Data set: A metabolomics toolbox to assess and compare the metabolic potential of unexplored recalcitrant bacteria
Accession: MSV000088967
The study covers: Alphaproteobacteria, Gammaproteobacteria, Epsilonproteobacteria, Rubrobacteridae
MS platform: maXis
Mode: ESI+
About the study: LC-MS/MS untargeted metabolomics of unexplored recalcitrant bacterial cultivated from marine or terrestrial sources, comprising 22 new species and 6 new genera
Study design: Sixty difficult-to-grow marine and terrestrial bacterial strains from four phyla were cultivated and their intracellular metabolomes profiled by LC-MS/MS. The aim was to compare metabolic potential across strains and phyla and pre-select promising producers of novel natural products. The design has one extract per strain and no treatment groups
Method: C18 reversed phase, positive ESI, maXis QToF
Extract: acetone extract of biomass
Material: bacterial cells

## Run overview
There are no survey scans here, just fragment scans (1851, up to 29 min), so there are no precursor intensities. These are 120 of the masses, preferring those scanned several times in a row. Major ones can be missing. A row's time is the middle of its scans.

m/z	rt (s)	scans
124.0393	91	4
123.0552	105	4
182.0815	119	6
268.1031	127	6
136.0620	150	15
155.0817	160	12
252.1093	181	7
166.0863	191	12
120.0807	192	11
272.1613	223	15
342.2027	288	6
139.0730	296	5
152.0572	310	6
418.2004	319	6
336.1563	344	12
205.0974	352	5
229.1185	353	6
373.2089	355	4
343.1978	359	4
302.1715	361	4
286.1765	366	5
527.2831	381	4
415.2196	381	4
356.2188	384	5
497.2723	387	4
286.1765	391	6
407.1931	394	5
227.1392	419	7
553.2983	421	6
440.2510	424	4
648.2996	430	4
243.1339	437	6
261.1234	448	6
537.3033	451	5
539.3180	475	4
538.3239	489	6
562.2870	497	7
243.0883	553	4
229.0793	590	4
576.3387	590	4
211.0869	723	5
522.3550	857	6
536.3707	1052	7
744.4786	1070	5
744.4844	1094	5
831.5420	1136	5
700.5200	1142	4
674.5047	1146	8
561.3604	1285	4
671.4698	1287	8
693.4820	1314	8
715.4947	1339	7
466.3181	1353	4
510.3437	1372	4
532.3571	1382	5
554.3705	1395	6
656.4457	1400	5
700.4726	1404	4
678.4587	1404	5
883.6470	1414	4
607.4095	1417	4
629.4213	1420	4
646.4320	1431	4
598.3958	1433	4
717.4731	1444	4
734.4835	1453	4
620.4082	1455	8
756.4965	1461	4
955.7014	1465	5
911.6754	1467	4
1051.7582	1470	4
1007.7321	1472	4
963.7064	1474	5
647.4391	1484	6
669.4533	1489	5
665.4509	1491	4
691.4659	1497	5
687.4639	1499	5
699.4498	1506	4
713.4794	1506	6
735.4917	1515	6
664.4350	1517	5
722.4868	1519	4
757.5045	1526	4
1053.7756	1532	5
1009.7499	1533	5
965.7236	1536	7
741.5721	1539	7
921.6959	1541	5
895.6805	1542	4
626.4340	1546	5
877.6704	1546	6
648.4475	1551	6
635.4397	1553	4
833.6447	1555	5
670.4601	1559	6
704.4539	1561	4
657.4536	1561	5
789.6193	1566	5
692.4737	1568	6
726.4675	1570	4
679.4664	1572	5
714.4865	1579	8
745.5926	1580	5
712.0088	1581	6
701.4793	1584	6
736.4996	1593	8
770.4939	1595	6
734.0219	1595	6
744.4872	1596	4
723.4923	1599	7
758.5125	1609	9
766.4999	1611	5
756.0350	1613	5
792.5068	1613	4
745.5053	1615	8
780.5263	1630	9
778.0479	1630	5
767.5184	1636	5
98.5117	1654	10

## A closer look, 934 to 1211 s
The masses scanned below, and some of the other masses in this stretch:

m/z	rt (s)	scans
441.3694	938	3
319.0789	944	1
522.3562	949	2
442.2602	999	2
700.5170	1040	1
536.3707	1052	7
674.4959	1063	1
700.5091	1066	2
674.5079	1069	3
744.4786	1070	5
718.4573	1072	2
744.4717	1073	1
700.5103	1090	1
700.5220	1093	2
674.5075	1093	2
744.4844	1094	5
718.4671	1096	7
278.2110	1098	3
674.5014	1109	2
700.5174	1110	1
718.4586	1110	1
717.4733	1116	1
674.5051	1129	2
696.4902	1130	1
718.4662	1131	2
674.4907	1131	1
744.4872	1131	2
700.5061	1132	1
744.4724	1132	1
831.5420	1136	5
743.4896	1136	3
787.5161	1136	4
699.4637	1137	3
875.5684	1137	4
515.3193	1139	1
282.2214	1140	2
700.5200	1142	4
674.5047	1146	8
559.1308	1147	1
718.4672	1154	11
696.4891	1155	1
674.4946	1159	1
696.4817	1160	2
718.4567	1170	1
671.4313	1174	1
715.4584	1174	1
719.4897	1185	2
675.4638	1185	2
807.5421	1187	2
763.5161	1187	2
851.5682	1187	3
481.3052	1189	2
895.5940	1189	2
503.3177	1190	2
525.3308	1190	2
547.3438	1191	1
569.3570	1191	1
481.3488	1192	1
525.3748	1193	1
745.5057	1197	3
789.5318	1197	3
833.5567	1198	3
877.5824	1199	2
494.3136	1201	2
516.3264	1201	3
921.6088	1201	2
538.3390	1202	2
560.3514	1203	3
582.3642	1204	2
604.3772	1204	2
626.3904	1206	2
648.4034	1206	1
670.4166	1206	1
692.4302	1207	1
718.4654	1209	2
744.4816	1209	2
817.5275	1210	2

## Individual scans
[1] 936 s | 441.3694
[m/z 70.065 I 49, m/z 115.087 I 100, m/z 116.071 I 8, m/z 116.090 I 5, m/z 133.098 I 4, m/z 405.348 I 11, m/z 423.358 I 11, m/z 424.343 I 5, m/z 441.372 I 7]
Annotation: Level 3: related to FA 17:1 amide of ornithine, with +C3H6O (+58.0419 Da). That gives C25H48N2O4 ([M+H]+). The link is tentative.
Peaks:
70.065 C4H8N+
115.087 C5H11N2O+
116.071 C5H10NO2+
133.098 C5H13N2O2+
405.348 C25H45N2O2+ (2 H2O lost)
423.358 C25H47N2O3+ (H2O lost)
424.343 C25H46NO4+ (NH3 lost)
441.372 C25H49N2O4+ (precursor)

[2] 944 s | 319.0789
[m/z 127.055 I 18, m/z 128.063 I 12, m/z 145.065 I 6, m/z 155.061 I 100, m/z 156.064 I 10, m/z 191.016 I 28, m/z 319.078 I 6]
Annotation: Ion formula probably C20H15O2S+. Much of the strong signal is not assigned to this ion.

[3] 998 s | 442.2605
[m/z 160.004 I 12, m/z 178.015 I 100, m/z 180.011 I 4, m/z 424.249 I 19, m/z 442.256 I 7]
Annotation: C21H41NNaO5S+; most likely C21H41NO5S as [M+Na]+. No structure assigned. (p = 0.98). Class: Fatty Acyls.
Peaks:
424.249 C21H39NNaO4S+ (H2O lost)
442.256 C21H41NNaO5S+ (precursor)

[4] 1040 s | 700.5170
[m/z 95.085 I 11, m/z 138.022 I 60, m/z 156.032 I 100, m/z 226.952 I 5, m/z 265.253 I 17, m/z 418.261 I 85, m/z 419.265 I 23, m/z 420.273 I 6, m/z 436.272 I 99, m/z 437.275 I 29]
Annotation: Ion formula probably C39H74NO7S+. (p = 0.66).
Peaks:
95.085 C7H11+
138.022 C3H8NO3S+
156.032 C3H10NO4S+
265.253 C18H33O+
418.261 C21H40NO5S+
436.272 C21H42NO6S+

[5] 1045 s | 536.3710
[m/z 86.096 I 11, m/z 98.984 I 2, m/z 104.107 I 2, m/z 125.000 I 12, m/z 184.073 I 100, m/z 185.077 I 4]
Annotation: Tentatively the lipid LPC 19:1 (C27H54NO7P, [M+H]+). (p = 0.54).
Peaks:
86.096 C5H12N+
125.000 C2H6O4P+
184.073 C5H15NO4P+

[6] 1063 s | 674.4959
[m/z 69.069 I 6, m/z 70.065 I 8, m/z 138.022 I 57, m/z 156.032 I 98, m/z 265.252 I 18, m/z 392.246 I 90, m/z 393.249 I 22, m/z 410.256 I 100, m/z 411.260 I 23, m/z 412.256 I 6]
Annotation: Low-mass fragments fit 70.065 C4H8N+, 69.069 C5H9+.

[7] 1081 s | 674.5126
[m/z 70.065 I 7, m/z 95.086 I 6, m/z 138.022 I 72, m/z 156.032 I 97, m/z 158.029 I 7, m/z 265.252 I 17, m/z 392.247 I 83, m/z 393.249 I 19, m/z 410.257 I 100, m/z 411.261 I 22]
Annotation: Low-mass fragments fit 95.086 C7H11+, 70.065 C4H8N+.

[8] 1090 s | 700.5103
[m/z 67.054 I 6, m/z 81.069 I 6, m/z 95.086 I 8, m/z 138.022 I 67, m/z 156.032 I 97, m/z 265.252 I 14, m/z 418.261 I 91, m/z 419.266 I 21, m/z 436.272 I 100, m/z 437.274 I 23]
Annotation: Low-mass fragments fit 95.086 C7H11+, 81.069 C6H9+, 67.054 C5H7+.

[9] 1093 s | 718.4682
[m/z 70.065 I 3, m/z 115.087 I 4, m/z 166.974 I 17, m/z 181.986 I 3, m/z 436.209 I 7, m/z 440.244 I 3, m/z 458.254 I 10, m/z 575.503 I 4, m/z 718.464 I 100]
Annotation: Low-mass fragments fit 115.087 C5H11N2O+, 70.065 C4H8N+.

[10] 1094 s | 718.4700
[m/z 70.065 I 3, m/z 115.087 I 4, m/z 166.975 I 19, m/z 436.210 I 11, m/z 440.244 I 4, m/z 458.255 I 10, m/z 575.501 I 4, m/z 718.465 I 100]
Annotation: Low-mass fragments fit 115.087 C5H11N2O+, 70.065 C4H8N+.

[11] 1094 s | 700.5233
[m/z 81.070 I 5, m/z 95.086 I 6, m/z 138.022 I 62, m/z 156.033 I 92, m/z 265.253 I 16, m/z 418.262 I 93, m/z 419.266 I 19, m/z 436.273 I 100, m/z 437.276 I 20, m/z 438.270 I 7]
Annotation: Ion formula probably C39H74NO7S+. (p = 0.66).
Peaks:
81.070 C6H9+
95.086 C7H11+
138.022 C3H8NO3S+
156.033 C3H10NO4S+
265.253 C18H33O+
418.262 C21H40NO5S+
436.273 C21H42NO6S+

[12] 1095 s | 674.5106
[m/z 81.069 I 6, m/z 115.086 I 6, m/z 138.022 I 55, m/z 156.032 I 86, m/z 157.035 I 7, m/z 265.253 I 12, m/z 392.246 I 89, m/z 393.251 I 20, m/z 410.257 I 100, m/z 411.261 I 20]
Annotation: Low-mass fragments fit 115.086 C5H11N2O+, 81.069 C6H9+.

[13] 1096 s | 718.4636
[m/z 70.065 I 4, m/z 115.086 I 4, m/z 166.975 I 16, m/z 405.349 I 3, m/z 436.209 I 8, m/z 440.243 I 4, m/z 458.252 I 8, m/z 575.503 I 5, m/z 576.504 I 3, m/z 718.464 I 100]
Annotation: Low-mass fragments fit 115.086 C5H11N2O+, 70.065 C4H8N+.

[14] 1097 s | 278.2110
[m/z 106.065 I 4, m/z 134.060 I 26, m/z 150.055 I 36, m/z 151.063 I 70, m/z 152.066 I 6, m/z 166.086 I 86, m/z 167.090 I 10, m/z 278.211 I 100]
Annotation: [M+H]+ of C17H27NO2: 2-Ethylhexyl 4-(dimethylamino)benzoate, CCCCC(CC)COC(=O)c1ccc(N(C)C)cc1. (p = 0.96). Class: Benzene and substituted derivatives.
Peaks:
106.065 C7H8N+
134.060 C8H8NO+
150.055 C8H8NO2+
151.063 C8H9NO2+•
166.086 C9H12NO2+
278.211 C17H28NO2+ (precursor)
Candidates for C17H27NO2 [M+H]+, with the chance of each:
2-Ethylhexyl 4-(dimethylamino)benzoate, CCCCC(CC)COC(=O)c1ccc(N(C)C)cc1: 0.96
not listed: 0.04

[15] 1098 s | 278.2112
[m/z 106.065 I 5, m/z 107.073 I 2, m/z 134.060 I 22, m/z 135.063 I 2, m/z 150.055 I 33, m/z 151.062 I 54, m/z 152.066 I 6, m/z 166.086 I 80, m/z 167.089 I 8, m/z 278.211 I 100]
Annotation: [M+H]+ of 2-Ethylhexyl 4-(dimethylamino)benzoate (C17H27NO2); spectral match. CCCCC(CC)COC(=O)c1ccc(N(C)C)cc1 Could also be Terbucarb (CNC(=O)Oc1c(C(C)(C)C)cc(C)cc1C(C)(C)C). (Benzenoids > Benzene and substituted derivatives).
Peaks:
106.065 C7H8N+
134.060 C8H8NO+
150.055 C8H8NO2+
151.062 C8H9NO2+•
166.086 C9H12NO2+
278.211 C17H28NO2+ (precursor)

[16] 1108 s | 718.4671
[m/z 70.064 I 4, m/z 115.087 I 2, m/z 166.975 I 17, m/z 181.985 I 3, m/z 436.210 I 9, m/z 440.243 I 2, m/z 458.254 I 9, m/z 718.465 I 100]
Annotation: Low-mass fragments fit 115.087 C5H11N2O+, 70.064 C4H8N+.

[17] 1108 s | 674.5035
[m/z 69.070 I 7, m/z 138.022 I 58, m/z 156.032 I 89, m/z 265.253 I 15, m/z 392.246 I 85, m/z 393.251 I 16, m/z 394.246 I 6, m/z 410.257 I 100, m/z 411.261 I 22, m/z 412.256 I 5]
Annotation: Low-mass fragments fit 69.070 C5H9+.

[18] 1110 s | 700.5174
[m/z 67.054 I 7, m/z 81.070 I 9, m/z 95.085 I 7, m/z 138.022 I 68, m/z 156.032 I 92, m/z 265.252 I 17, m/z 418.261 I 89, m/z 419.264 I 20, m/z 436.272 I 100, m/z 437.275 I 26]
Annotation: Ion formula probably C39H74NO7S+. (p = 0.66).
Peaks:
67.054 C5H7+
81.070 C6H9+
95.085 C7H11+
138.022 C3H8NO3S+
156.032 C3H10NO4S+
265.252 C18H33O+
418.261 C21H40NO5S+
436.272 C21H42NO6S+

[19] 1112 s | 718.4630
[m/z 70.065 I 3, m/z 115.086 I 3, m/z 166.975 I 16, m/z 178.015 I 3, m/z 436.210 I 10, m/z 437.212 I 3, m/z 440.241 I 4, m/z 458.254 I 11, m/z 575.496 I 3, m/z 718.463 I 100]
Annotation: Low-mass fragments fit 115.086 C5H11N2O+, 70.065 C4H8N+.

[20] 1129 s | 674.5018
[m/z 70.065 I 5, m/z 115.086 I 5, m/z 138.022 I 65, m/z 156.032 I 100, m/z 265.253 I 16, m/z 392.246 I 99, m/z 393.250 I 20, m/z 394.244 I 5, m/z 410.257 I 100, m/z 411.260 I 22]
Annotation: Best formula C36H66F3N5OS as [M+H]+; not identified further.
Peaks:
70.065 C4H8N+
115.086 C5H11N2O+
265.253 C18H33O+
394.244 C17H34F2N5OS+
410.257 C18H35F3N5S+

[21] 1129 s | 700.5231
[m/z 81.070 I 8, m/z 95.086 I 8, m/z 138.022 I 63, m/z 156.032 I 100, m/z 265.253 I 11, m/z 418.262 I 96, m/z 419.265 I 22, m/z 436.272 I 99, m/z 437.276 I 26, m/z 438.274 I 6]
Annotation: Ion formula probably C39H74NO7S+. (p = 0.66).
Peaks:
81.070 C6H9+
95.086 C7H11+
138.022 C3H8NO3S+
156.032 C3H10NO4S+
265.253 C18H33O+
418.262 C21H40NO5S+
436.272 C21H42NO6S+

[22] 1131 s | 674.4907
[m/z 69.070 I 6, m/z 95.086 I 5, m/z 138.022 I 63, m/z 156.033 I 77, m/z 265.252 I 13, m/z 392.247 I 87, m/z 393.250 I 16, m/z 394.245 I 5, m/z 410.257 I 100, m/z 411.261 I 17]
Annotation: Low-mass fragments fit 95.086 C7H11+, 69.070 C5H9+.

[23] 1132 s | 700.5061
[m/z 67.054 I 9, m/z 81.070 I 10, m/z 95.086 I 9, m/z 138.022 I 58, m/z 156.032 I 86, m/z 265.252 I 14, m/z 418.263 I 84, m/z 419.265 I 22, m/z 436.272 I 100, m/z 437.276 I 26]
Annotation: Low-mass fragments fit 95.086 C7H11+, 81.070 C6H9+, 67.054 C5H7+.

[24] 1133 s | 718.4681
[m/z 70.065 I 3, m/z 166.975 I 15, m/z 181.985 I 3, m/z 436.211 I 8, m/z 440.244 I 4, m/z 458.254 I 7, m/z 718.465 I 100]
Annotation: Low-mass fragments fit 70.065 C4H8N+. Candidate ion formulas, none certain: C37H69NO10P+, score 0.19.

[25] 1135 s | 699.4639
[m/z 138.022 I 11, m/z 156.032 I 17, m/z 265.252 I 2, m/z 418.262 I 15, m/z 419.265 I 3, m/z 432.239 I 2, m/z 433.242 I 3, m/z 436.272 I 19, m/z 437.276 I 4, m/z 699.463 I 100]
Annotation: No confident match or formula.

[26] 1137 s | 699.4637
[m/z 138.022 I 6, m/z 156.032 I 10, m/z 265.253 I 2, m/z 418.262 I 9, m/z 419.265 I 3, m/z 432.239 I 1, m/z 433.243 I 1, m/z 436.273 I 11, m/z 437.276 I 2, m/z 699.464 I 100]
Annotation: No annotation.

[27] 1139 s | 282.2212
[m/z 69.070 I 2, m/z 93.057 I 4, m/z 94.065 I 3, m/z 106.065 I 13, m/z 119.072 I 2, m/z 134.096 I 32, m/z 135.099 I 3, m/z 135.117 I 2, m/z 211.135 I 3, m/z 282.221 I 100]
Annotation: Tentatively N-phenyl-4-(2,4,4-trimethylpentan-2-yl)aniline, CC(C)(C)CC(C)(C)c1ccc(Nc2ccccc2)cc1 (C20H27N, [M+H]+). (p = 0.52). Class: Benzene and substituted derivatives.
Peaks:
69.070 C5H9+
93.057 C6H7N+•
94.065 C6H8N+
106.065 C7H8N+
134.096 C9H12N+
135.117 C10H15+
211.135 C15H17N+•
282.221 C20H28N+ (precursor)
Candidates for C20H27N [M+H]+, with the chance of each:
N-phenyl-4-(2,4,4-trimethylpentan-2-yl)aniline, CC(C)(C)CC(C)(C)c1ccc(Nc2ccccc2)cc1: 0.52
DBDPA, CC(C)(C)c1ccc(Nc2ccc(C(C)(C)C)cc2)cc1: 0.10
4-(2-methylheptan-2-yl)-N-phenylaniline, CCCCCC(C)(C)c1ccc(Nc2ccccc2)cc1: 0.06
not listed: 0.32

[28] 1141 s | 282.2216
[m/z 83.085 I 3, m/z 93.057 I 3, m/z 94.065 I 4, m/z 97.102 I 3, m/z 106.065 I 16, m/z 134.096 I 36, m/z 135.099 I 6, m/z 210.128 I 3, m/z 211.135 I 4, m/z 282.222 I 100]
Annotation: Tentatively N-phenyl-4-(2,4,4-trimethylpentan-2-yl)aniline, CC(C)(C)CC(C)(C)c1ccc(Nc2ccccc2)cc1 (C20H27N, [M+H]+). (p = 0.55). Class: Benzene and substituted derivatives.
Peaks:
83.085 C6H11+
94.065 C6H8N+
97.102 C7H13+
106.065 C7H8N+
134.096 C9H12N+
210.128 C15H16N+ (C5H12 lost)
211.135 C15H17N+•
282.222 C20H28N+ (precursor)
Candidates for C20H27N [M+H]+, with the chance of each:
N-phenyl-4-(2,4,4-trimethylpentan-2-yl)aniline, CC(C)(C)CC(C)(C)c1ccc(Nc2ccccc2)cc1: 0.55
DBDPA, CC(C)(C)c1ccc(Nc2ccc(C(C)(C)C)cc2)cc1: 0.10
4-(2-methylheptan-2-yl)-N-phenylaniline, CCCCCC(C)(C)c1ccc(Nc2ccccc2)cc1: 0.06
not listed: 0.29

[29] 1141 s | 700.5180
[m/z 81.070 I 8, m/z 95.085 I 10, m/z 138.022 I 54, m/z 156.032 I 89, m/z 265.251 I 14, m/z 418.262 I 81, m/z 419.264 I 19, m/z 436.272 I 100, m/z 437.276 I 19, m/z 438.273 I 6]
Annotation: Ion formula probably C39H74NO7S+. (p = 0.66).
Peaks:
81.070 C6H9+
95.085 C7H11+
138.022 C3H8NO3S+
156.032 C3H10NO4S+
418.262 C21H40NO5S+
436.272 C21H42NO6S+

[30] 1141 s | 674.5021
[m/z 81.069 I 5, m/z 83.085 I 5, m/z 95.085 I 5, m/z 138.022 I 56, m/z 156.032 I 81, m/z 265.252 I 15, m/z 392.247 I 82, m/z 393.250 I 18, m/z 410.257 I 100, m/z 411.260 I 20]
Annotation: Low-mass fragments fit 95.085 C7H11+, 83.085 C6H11+, 81.069 C6H9+.

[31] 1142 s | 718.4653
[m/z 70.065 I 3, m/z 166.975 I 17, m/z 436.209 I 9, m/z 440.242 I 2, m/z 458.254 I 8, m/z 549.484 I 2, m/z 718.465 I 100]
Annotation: Low-mass fragments fit 70.065 C4H8N+. Candidate ion formulas, none certain: C37H69NO10P+, score 0.29.

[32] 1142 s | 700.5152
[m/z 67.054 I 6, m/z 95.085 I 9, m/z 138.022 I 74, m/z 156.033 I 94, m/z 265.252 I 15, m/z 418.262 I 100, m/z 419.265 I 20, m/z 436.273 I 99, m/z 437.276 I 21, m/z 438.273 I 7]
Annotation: Ion formula probably C39H74NO7S+. (p = 0.66).
Peaks:
67.054 C5H7+
95.085 C7H11+
138.022 C3H8NO3S+
156.033 C3H10NO4S+
265.252 C18H33O+
418.262 C21H40NO5S+
436.273 C21H42NO6S+

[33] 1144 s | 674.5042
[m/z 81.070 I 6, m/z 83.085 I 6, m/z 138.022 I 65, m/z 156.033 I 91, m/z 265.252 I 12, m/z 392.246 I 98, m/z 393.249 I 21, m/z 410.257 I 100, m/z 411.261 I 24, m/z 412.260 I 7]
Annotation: Low-mass fragments fit 83.085 C6H11+, 81.070 C6H9+.

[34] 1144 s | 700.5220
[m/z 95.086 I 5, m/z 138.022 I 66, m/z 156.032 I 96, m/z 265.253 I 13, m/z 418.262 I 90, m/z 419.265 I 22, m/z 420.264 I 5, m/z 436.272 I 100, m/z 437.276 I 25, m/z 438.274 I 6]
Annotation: Ion formula probably C39H74NO7S+. (p = 0.66).
Peaks:
95.086 C7H11+
138.022 C3H8NO3S+
156.032 C3H10NO4S+
265.253 C18H33O+
418.262 C21H40NO5S+
436.272 C21H42NO6S+

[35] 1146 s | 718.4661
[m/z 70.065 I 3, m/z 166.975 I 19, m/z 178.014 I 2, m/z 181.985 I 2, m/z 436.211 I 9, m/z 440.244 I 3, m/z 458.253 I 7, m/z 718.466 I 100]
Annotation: Low-mass fragments fit 70.065 C4H8N+. Candidate ion formulas, none certain: C37H69NO10P+, score 0.30.

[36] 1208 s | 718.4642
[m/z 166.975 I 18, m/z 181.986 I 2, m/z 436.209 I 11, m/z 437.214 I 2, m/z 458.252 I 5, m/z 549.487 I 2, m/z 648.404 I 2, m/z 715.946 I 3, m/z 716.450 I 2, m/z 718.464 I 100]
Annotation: Candidate ion formulas, none certain: C35H70NNaO10P+, score 0.15.

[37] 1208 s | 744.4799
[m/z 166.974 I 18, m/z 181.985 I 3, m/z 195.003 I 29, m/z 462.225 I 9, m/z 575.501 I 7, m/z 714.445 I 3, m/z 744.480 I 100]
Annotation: Candidate ion formulas, none certain: C37H72NNaO10P+, score 0.12.

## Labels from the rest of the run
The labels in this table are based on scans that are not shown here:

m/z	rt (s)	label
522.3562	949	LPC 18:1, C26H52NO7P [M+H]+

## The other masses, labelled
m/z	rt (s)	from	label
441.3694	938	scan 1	probably C25H48N2O4 [M+H]+
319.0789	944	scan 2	tentatively C20H15O2S+ (the spectrum may be mixed)
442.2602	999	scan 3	probably C21H41NO5S [M+Na]+
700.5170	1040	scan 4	tentatively C39H74NO7S+
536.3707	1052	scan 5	tentatively LPC 19:1, C27H54NO7P [M+H]+
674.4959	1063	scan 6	unknown
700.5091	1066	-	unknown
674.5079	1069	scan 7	unknown
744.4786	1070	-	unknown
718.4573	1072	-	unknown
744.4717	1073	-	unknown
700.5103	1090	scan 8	unknown
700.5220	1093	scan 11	tentatively C39H74NO7S+
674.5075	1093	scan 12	unknown
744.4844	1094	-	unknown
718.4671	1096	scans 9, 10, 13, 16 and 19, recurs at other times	unknown (perhaps background, or a peak's tail)
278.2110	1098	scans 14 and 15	2-Ethylhexyl 4-(dimethylamino)benzoate, C17H27NO2 [M+H]+
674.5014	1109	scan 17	unknown
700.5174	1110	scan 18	tentatively C39H74NO7S+
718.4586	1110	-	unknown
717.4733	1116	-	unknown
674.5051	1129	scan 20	probably C36H66F3N5OS [M+H]+
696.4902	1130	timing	probably [M+Na]+ of the molecule that gives 674.5051 (C36H66F3N5OS)
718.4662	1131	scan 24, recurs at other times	unknown (perhaps background, or a peak's tail)
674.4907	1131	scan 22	unknown
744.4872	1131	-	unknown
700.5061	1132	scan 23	unknown
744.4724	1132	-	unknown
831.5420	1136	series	likely an ethoxylated polymer, in a series 44.026 Da apart in neutral mass
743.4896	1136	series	likely an ethoxylated polymer, in a series 44.026 Da apart in neutral mass
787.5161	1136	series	likely an ethoxylated polymer, in a series 44.026 Da apart in neutral mass
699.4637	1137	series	likely an ethoxylated polymer, in a series 44.026 Da apart in neutral mass
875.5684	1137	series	likely an ethoxylated polymer, in a series 44.026 Da apart in neutral mass
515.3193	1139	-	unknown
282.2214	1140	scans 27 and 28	tentatively N-phenyl-4-(2,4,4-trimethylpentan-2-yl)aniline, C20H27N [M+H]+, usually a lab contaminant
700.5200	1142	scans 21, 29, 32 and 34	tentatively C39H74NO7S+
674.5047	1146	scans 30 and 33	unknown
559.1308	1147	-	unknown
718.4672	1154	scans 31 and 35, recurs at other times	unknown (perhaps background, or a peak's tail)
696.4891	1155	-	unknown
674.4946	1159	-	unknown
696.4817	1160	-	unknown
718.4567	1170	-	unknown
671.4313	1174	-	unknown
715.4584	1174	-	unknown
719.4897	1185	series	likely an ethoxylated polymer, in a series 44.026 Da apart in neutral mass
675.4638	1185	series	likely an ethoxylated polymer, in a series 44.026 Da apart in neutral mass
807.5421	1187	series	likely an ethoxylated polymer, in a series 44.026 Da apart in neutral mass
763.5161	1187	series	likely an ethoxylated polymer, in a series 44.026 Da apart in neutral mass
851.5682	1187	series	likely an ethoxylated polymer, in a series 44.026 Da apart in neutral mass
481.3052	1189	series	likely an ethoxylated polymer, in a series 44.026 Da apart in neutral mass
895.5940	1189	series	likely an ethoxylated polymer, in a series 44.026 Da apart in neutral mass
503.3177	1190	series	likely an ethoxylated polymer, in a series 44.026 Da apart in neutral mass
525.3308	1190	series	likely an ethoxylated polymer, in a series 44.026 Da apart in neutral mass
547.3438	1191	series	likely an ethoxylated polymer, in a series 44.026 Da apart in neutral mass
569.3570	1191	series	likely an ethoxylated polymer, in a series 44.026 Da apart in neutral mass
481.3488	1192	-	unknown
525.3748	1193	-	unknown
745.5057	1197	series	likely an ethoxylated polymer, in a series 44.026 Da apart in neutral mass
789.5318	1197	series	likely an ethoxylated polymer, in a series 44.026 Da apart in neutral mass
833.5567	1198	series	likely an ethoxylated polymer, in a series 44.026 Da apart in neutral mass
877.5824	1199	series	likely an ethoxylated polymer, in a series 44.026 Da apart in neutral mass
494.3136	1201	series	likely an ethoxylated polymer, in a series 44.026 Da apart in neutral mass
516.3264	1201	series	likely an ethoxylated polymer, in a series 44.026 Da apart in neutral mass
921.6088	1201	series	likely an ethoxylated polymer, in a series 44.026 Da apart in neutral mass
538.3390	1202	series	likely an ethoxylated polymer, in a series 44.026 Da apart in neutral mass
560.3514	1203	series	likely an ethoxylated polymer, in a series 44.026 Da apart in neutral mass
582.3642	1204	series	likely an ethoxylated polymer, in a series 44.026 Da apart in neutral mass
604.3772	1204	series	likely an ethoxylated polymer, in a series 44.026 Da apart in neutral mass
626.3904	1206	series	likely an ethoxylated polymer, in a series 44.026 Da apart in neutral mass
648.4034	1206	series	likely an ethoxylated polymer, in a series 44.026 Da apart in neutral mass
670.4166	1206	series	likely an ethoxylated polymer, in a series 44.026 Da apart in neutral mass
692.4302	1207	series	likely an ethoxylated polymer, in a series 44.026 Da apart in neutral mass
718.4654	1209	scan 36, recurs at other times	unknown (perhaps background, or a peak's tail)
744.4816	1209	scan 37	unknown
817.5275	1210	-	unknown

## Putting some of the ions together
- At 1129 s, 2 masses probably come from one molecule, C36H66F3N5OS: 674.5051 [M+H]+ and 696.4902 [M+Na]+.